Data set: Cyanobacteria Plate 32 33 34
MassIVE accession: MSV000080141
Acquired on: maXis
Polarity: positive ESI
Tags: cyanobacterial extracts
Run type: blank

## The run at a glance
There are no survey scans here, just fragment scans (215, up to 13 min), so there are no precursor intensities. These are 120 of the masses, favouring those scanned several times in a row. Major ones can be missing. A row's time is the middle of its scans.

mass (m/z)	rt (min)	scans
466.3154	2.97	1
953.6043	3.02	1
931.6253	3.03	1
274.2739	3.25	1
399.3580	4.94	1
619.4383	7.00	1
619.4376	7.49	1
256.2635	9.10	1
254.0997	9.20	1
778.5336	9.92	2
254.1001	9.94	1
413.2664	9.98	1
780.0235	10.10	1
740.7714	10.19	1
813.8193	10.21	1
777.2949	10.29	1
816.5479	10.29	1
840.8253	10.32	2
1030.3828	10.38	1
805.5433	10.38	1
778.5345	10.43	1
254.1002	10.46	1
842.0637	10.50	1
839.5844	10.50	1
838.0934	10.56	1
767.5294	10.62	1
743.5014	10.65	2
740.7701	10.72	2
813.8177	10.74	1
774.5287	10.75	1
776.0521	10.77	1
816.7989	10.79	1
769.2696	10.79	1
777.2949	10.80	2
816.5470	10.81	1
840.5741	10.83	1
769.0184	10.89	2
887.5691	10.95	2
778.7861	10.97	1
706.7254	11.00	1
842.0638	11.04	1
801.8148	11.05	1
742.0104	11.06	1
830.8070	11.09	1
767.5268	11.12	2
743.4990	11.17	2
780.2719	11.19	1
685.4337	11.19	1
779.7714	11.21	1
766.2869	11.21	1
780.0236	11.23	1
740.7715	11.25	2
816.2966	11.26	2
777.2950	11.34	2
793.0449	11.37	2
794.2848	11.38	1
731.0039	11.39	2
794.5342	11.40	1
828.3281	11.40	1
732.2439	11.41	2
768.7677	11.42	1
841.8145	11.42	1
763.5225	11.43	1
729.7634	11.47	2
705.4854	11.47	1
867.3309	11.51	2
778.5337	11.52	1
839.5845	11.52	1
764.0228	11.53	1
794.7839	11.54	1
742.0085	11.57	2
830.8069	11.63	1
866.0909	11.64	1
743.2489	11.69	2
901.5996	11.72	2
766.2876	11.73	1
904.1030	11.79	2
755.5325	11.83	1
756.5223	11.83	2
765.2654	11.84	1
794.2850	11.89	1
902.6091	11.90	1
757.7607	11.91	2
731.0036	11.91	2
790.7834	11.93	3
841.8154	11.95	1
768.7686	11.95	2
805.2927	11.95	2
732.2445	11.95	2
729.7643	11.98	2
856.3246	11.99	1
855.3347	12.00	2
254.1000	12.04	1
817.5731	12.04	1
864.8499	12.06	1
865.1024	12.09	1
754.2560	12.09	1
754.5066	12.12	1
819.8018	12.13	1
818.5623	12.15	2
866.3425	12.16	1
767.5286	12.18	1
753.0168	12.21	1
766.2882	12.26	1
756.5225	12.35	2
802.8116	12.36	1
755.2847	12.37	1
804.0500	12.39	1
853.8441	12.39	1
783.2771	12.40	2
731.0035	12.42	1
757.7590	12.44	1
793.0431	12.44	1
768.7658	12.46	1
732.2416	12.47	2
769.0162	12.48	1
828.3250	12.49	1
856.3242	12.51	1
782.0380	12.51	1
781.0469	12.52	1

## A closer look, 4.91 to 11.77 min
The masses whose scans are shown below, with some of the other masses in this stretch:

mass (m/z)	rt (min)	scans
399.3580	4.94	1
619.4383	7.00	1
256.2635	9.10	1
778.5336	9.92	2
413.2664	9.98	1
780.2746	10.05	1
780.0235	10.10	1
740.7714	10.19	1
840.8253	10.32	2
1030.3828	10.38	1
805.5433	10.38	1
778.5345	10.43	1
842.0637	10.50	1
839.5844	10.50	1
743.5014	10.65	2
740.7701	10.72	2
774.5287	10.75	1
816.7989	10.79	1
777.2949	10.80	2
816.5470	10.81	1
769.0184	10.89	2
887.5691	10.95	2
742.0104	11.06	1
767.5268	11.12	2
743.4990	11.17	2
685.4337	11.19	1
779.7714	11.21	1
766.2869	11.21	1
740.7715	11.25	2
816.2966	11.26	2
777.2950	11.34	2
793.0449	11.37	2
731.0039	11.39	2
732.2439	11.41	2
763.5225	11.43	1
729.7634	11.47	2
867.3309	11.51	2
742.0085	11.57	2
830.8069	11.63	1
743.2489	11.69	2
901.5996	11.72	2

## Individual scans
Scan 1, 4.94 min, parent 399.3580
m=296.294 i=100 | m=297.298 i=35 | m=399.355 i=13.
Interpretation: Likely pendecamaine, CCCCCCCCCCCCCCCC(=O)NCCC[N+](C)(C)CC(=O)[O-] or a close isomer (C23H46N2O3, [M+H]+). Likely class: Carboxylic acids and derivatives.
Annotated peaks:
399.355 C23H47N2O3+ (precursor)
296.294 C19H38NO+

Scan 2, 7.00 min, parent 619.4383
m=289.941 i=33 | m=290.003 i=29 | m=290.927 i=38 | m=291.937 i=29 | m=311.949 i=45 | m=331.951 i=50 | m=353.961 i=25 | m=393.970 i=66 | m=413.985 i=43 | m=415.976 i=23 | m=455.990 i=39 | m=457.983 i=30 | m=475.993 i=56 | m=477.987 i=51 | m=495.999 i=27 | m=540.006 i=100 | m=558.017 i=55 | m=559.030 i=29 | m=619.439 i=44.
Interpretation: Composition C31H64NaO10+; not identified further. Another ion of the same compound would help confirm this. Some main peaks are unassigned, so the spectrum may be mixed.

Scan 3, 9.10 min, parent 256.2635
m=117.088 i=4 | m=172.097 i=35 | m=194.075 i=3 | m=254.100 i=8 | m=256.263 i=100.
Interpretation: Tentative composition C16H34NO+.

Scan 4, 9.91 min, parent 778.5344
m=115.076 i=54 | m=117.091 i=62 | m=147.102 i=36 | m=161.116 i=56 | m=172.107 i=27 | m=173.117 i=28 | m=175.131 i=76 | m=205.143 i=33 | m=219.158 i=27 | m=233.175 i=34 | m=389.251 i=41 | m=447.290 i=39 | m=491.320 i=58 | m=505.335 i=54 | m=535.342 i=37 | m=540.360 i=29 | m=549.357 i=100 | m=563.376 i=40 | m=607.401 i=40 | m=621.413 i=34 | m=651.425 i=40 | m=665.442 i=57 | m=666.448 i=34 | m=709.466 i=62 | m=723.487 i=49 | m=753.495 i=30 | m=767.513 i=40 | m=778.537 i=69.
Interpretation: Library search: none. No confident formula. Fragments with one fitting formula: 115.076 C6H11O2+.

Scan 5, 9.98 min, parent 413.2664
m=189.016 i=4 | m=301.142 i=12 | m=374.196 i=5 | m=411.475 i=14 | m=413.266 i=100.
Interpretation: Likely formula C24H38O4 ([M+Na]+, ion C24H38NaO4+).

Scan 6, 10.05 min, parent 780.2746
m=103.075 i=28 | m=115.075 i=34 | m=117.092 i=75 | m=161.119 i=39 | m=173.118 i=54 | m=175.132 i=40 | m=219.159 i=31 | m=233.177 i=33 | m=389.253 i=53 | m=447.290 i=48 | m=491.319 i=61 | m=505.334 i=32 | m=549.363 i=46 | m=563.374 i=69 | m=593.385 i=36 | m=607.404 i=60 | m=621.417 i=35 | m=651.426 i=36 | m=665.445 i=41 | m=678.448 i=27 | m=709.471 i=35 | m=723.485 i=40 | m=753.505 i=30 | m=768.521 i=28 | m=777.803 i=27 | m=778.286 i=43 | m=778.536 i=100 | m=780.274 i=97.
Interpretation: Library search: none. No confident formula. Fragments with one fitting formula: 117.092 C6H13O2+.

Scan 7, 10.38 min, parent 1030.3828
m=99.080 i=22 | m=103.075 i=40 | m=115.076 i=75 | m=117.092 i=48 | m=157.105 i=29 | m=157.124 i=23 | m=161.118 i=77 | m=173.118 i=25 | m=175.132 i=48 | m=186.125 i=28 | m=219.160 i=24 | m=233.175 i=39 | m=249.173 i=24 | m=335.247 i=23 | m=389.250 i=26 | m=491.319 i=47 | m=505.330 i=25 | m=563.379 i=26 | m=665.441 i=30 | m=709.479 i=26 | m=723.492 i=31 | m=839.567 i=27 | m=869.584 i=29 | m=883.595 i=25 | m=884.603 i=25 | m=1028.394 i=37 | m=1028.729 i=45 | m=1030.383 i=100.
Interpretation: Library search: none. No confident formula. Fragments with one fitting formula: 117.092 C6H13O2+, 115.076 C6H11O2+.

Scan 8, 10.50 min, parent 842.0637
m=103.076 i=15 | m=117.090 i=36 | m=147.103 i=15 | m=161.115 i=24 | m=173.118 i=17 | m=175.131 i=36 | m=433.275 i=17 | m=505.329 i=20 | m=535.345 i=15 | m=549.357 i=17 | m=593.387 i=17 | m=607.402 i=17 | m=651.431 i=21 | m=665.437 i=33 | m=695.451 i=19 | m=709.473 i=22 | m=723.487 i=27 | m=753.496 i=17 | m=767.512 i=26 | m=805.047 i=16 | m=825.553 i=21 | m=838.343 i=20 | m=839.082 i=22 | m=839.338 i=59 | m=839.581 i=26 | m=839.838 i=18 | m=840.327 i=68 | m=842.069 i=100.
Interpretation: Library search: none. No confident formula. Fragments with one fitting formula: 103.076 C5H11O2+.

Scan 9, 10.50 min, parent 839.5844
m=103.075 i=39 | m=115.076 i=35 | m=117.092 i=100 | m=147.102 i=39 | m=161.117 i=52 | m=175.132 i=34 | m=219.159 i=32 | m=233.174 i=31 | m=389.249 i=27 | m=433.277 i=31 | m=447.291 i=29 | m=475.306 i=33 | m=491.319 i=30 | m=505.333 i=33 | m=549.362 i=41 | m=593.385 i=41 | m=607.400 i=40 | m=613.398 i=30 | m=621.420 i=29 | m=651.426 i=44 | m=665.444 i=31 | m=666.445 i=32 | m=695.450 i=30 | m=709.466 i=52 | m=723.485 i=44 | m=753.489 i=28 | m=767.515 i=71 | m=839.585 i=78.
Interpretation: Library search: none. No confident formula. Fragments with one fitting formula: 147.102 C7H15O3+, 117.092 C6H13O2+, 115.076 C6H11O2+.

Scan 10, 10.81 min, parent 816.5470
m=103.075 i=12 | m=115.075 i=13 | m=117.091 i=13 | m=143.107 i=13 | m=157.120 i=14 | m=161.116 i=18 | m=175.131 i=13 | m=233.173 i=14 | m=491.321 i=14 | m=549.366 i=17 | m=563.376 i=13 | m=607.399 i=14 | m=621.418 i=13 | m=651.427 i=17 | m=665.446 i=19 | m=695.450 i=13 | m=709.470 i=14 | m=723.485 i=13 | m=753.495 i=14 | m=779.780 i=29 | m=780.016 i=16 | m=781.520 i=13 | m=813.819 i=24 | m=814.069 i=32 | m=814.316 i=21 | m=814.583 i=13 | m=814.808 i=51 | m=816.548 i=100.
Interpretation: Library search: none. No confident formula. Fragments with one fitting formula: 143.107 C8H15O2+.

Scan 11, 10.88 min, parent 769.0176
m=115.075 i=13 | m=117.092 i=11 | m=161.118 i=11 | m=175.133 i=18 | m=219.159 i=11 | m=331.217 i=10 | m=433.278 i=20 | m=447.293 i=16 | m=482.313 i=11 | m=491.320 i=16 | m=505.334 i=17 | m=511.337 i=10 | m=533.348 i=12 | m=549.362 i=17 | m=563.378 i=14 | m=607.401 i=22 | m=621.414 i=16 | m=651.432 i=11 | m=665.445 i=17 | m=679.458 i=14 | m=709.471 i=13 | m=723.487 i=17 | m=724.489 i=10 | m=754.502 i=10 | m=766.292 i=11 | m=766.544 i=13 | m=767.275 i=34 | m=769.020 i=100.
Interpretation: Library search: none. No confident formula. Fragments with one fitting formula: 117.092 C6H13O2+.

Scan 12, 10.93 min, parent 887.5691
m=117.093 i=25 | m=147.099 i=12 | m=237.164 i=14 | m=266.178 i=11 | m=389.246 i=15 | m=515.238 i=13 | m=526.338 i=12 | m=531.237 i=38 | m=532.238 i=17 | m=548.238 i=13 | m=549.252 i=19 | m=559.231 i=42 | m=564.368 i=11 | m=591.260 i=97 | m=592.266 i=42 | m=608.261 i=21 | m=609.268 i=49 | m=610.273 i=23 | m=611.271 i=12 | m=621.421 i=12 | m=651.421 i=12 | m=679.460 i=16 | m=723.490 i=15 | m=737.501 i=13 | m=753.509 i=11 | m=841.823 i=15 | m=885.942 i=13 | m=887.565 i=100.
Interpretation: Tentative composition C55H75N4O6+. Likely class: Tetrapyrroles and derivatives.
Structure candidates for C55H74N4O6 [M+H]+, most likely first:
Bacteriochlorophyll B, CC=C1c2cc3[nH]c4c(c3C)C(=O)C(C(=O)OC)c4c3nc(cc4[nH]c(cc(n2)C1C)c(C(C)=O)c4C)C(C)C3CCC(=O)OCC=C(C)CCCC(C)CCCC(C)CCCC(C)C (0.23)
C=Cc1c2[nH]c(c1C)C=C1NC(=C3c4[nH]c(c(C)c4C(=O)C3C(=O)OC)C=c3[nH]c(c(C=O)c3CC)=C2)C(CCC(=O)OCC=C(C)CCCC(C)CCCC(C)CCCC(C)C)C1C (0.05)
not listed (0.72)
Annotated peaks:
887.565 C55H75N4O6+ (precursor)
609.268 C35H37N4O6+
608.261 C35H36N4O6+•
591.260 C35H35N4O5+
564.368 C35H50NO5+
559.231 C34H31N4O4+
549.252 C33H33N4O4+
548.238 C33H32N4O4+•
531.237 C33H31N4O3+
526.338 C31H46N2O5+•
515.238 C30H33N3O5+•
266.178 C18H22N2+•
237.164 C18H21+

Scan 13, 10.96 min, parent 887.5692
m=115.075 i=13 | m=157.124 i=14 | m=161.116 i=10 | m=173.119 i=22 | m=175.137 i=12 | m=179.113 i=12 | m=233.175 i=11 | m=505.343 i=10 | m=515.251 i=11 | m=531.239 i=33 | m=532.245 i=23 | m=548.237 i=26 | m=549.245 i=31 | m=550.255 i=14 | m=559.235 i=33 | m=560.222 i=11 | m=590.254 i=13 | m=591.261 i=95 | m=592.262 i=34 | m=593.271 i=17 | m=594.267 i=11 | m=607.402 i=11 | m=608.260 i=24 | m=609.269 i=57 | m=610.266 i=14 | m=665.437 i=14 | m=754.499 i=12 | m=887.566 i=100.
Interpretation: Tentative composition C55H75N4O6+. Likely class: Tetrapyrroles and derivatives.
Structure candidates for C55H74N4O6 [M+H]+, most likely first:
Bacteriochlorophyll B, CC=C1c2cc3[nH]c4c(c3C)C(=O)C(C(=O)OC)c4c3nc(cc4[nH]c(cc(n2)C1C)c(C(C)=O)c4C)C(C)C3CCC(=O)OCC=C(C)CCCC(C)CCCC(C)CCCC(C)C (0.23)
C=Cc1c2[nH]c(c1C)C=C1NC(=C3c4[nH]c(c(C)c4C(=O)C3C(=O)OC)C=c3[nH]c(c(C=O)c3CC)=C2)C(CCC(=O)OCC=C(C)CCCC(C)CCCC(C)CCCC(C)C)C1C (0.04)
not listed (0.73)
Annotated peaks:
887.566 C55H75N4O6+ (precursor)
609.269 C35H37N4O6+
608.260 C35H36N4O6+•
591.261 C35H35N4O5+
590.254 C37H36NO6+
560.222 C36H32O6+•
559.235 C34H31N4O4+
550.255 C35H36NO5+
531.239 C33H31N4O3+
515.251 C31H35N2O5+
179.113 C5H15N4O3+
115.075 C6H11O2+

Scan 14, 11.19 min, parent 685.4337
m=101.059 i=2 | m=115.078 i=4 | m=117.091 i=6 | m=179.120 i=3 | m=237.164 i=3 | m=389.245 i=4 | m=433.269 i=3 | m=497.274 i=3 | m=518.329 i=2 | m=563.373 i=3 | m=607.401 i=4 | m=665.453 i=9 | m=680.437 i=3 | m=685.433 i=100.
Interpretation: Tentative composition C42H63NaO4P+. Another ion of the same compound would help confirm this.

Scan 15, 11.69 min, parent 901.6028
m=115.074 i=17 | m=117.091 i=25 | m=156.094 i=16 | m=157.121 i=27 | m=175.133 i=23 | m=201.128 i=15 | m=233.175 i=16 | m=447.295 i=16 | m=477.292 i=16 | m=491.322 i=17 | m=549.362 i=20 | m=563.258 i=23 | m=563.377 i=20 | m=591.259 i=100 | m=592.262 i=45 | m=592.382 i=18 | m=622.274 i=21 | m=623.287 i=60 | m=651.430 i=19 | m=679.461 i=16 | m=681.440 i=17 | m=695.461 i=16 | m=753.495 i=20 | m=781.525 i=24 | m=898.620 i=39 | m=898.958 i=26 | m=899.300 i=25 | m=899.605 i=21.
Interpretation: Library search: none. No confident formula. Fragments with one fitting formula: 117.091 C6H13O2+.

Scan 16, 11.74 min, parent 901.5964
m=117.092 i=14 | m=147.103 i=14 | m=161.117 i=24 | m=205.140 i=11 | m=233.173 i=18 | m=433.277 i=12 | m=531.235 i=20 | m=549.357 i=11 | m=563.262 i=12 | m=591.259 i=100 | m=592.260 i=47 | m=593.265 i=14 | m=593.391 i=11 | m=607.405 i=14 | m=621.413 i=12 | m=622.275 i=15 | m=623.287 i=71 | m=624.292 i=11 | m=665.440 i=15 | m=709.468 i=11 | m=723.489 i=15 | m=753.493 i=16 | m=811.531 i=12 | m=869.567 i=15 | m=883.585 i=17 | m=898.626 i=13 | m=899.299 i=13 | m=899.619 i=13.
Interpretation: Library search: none. No confident formula. Losses from the precursor: H2O to 883.585, CH4O to 869.567. Fragments with one fitting formula: 117.092 C6H13O2+.

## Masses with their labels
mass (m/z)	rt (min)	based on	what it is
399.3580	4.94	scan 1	likely pendecamaine or an isomer, C23H46N2O3 [M+H]+, usually a lab contaminant
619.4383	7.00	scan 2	probably C31H64NaO10+ (the spectrum may be mixed)
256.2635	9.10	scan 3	tentatively C16H34NO+
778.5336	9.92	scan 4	unknown
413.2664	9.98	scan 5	probably C24H38O4 [M+Na]+
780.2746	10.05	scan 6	unknown
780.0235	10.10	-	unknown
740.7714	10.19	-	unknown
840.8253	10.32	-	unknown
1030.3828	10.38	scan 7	unknown
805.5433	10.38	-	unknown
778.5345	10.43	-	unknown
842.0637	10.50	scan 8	unknown
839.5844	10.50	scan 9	unknown
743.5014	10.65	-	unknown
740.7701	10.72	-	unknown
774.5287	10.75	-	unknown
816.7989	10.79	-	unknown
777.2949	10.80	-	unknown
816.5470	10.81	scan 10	unknown
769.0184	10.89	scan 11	unknown
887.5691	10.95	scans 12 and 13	tentatively C55H75N4O6+
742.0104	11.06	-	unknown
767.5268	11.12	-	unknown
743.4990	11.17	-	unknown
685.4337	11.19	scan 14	tentatively C42H63NaO4P+
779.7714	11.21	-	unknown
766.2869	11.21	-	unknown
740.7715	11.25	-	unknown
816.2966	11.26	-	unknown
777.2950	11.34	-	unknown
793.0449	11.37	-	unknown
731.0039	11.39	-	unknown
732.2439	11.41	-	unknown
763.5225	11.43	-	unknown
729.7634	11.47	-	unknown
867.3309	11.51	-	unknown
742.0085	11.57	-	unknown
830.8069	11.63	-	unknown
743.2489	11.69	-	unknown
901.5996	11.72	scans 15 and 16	unknown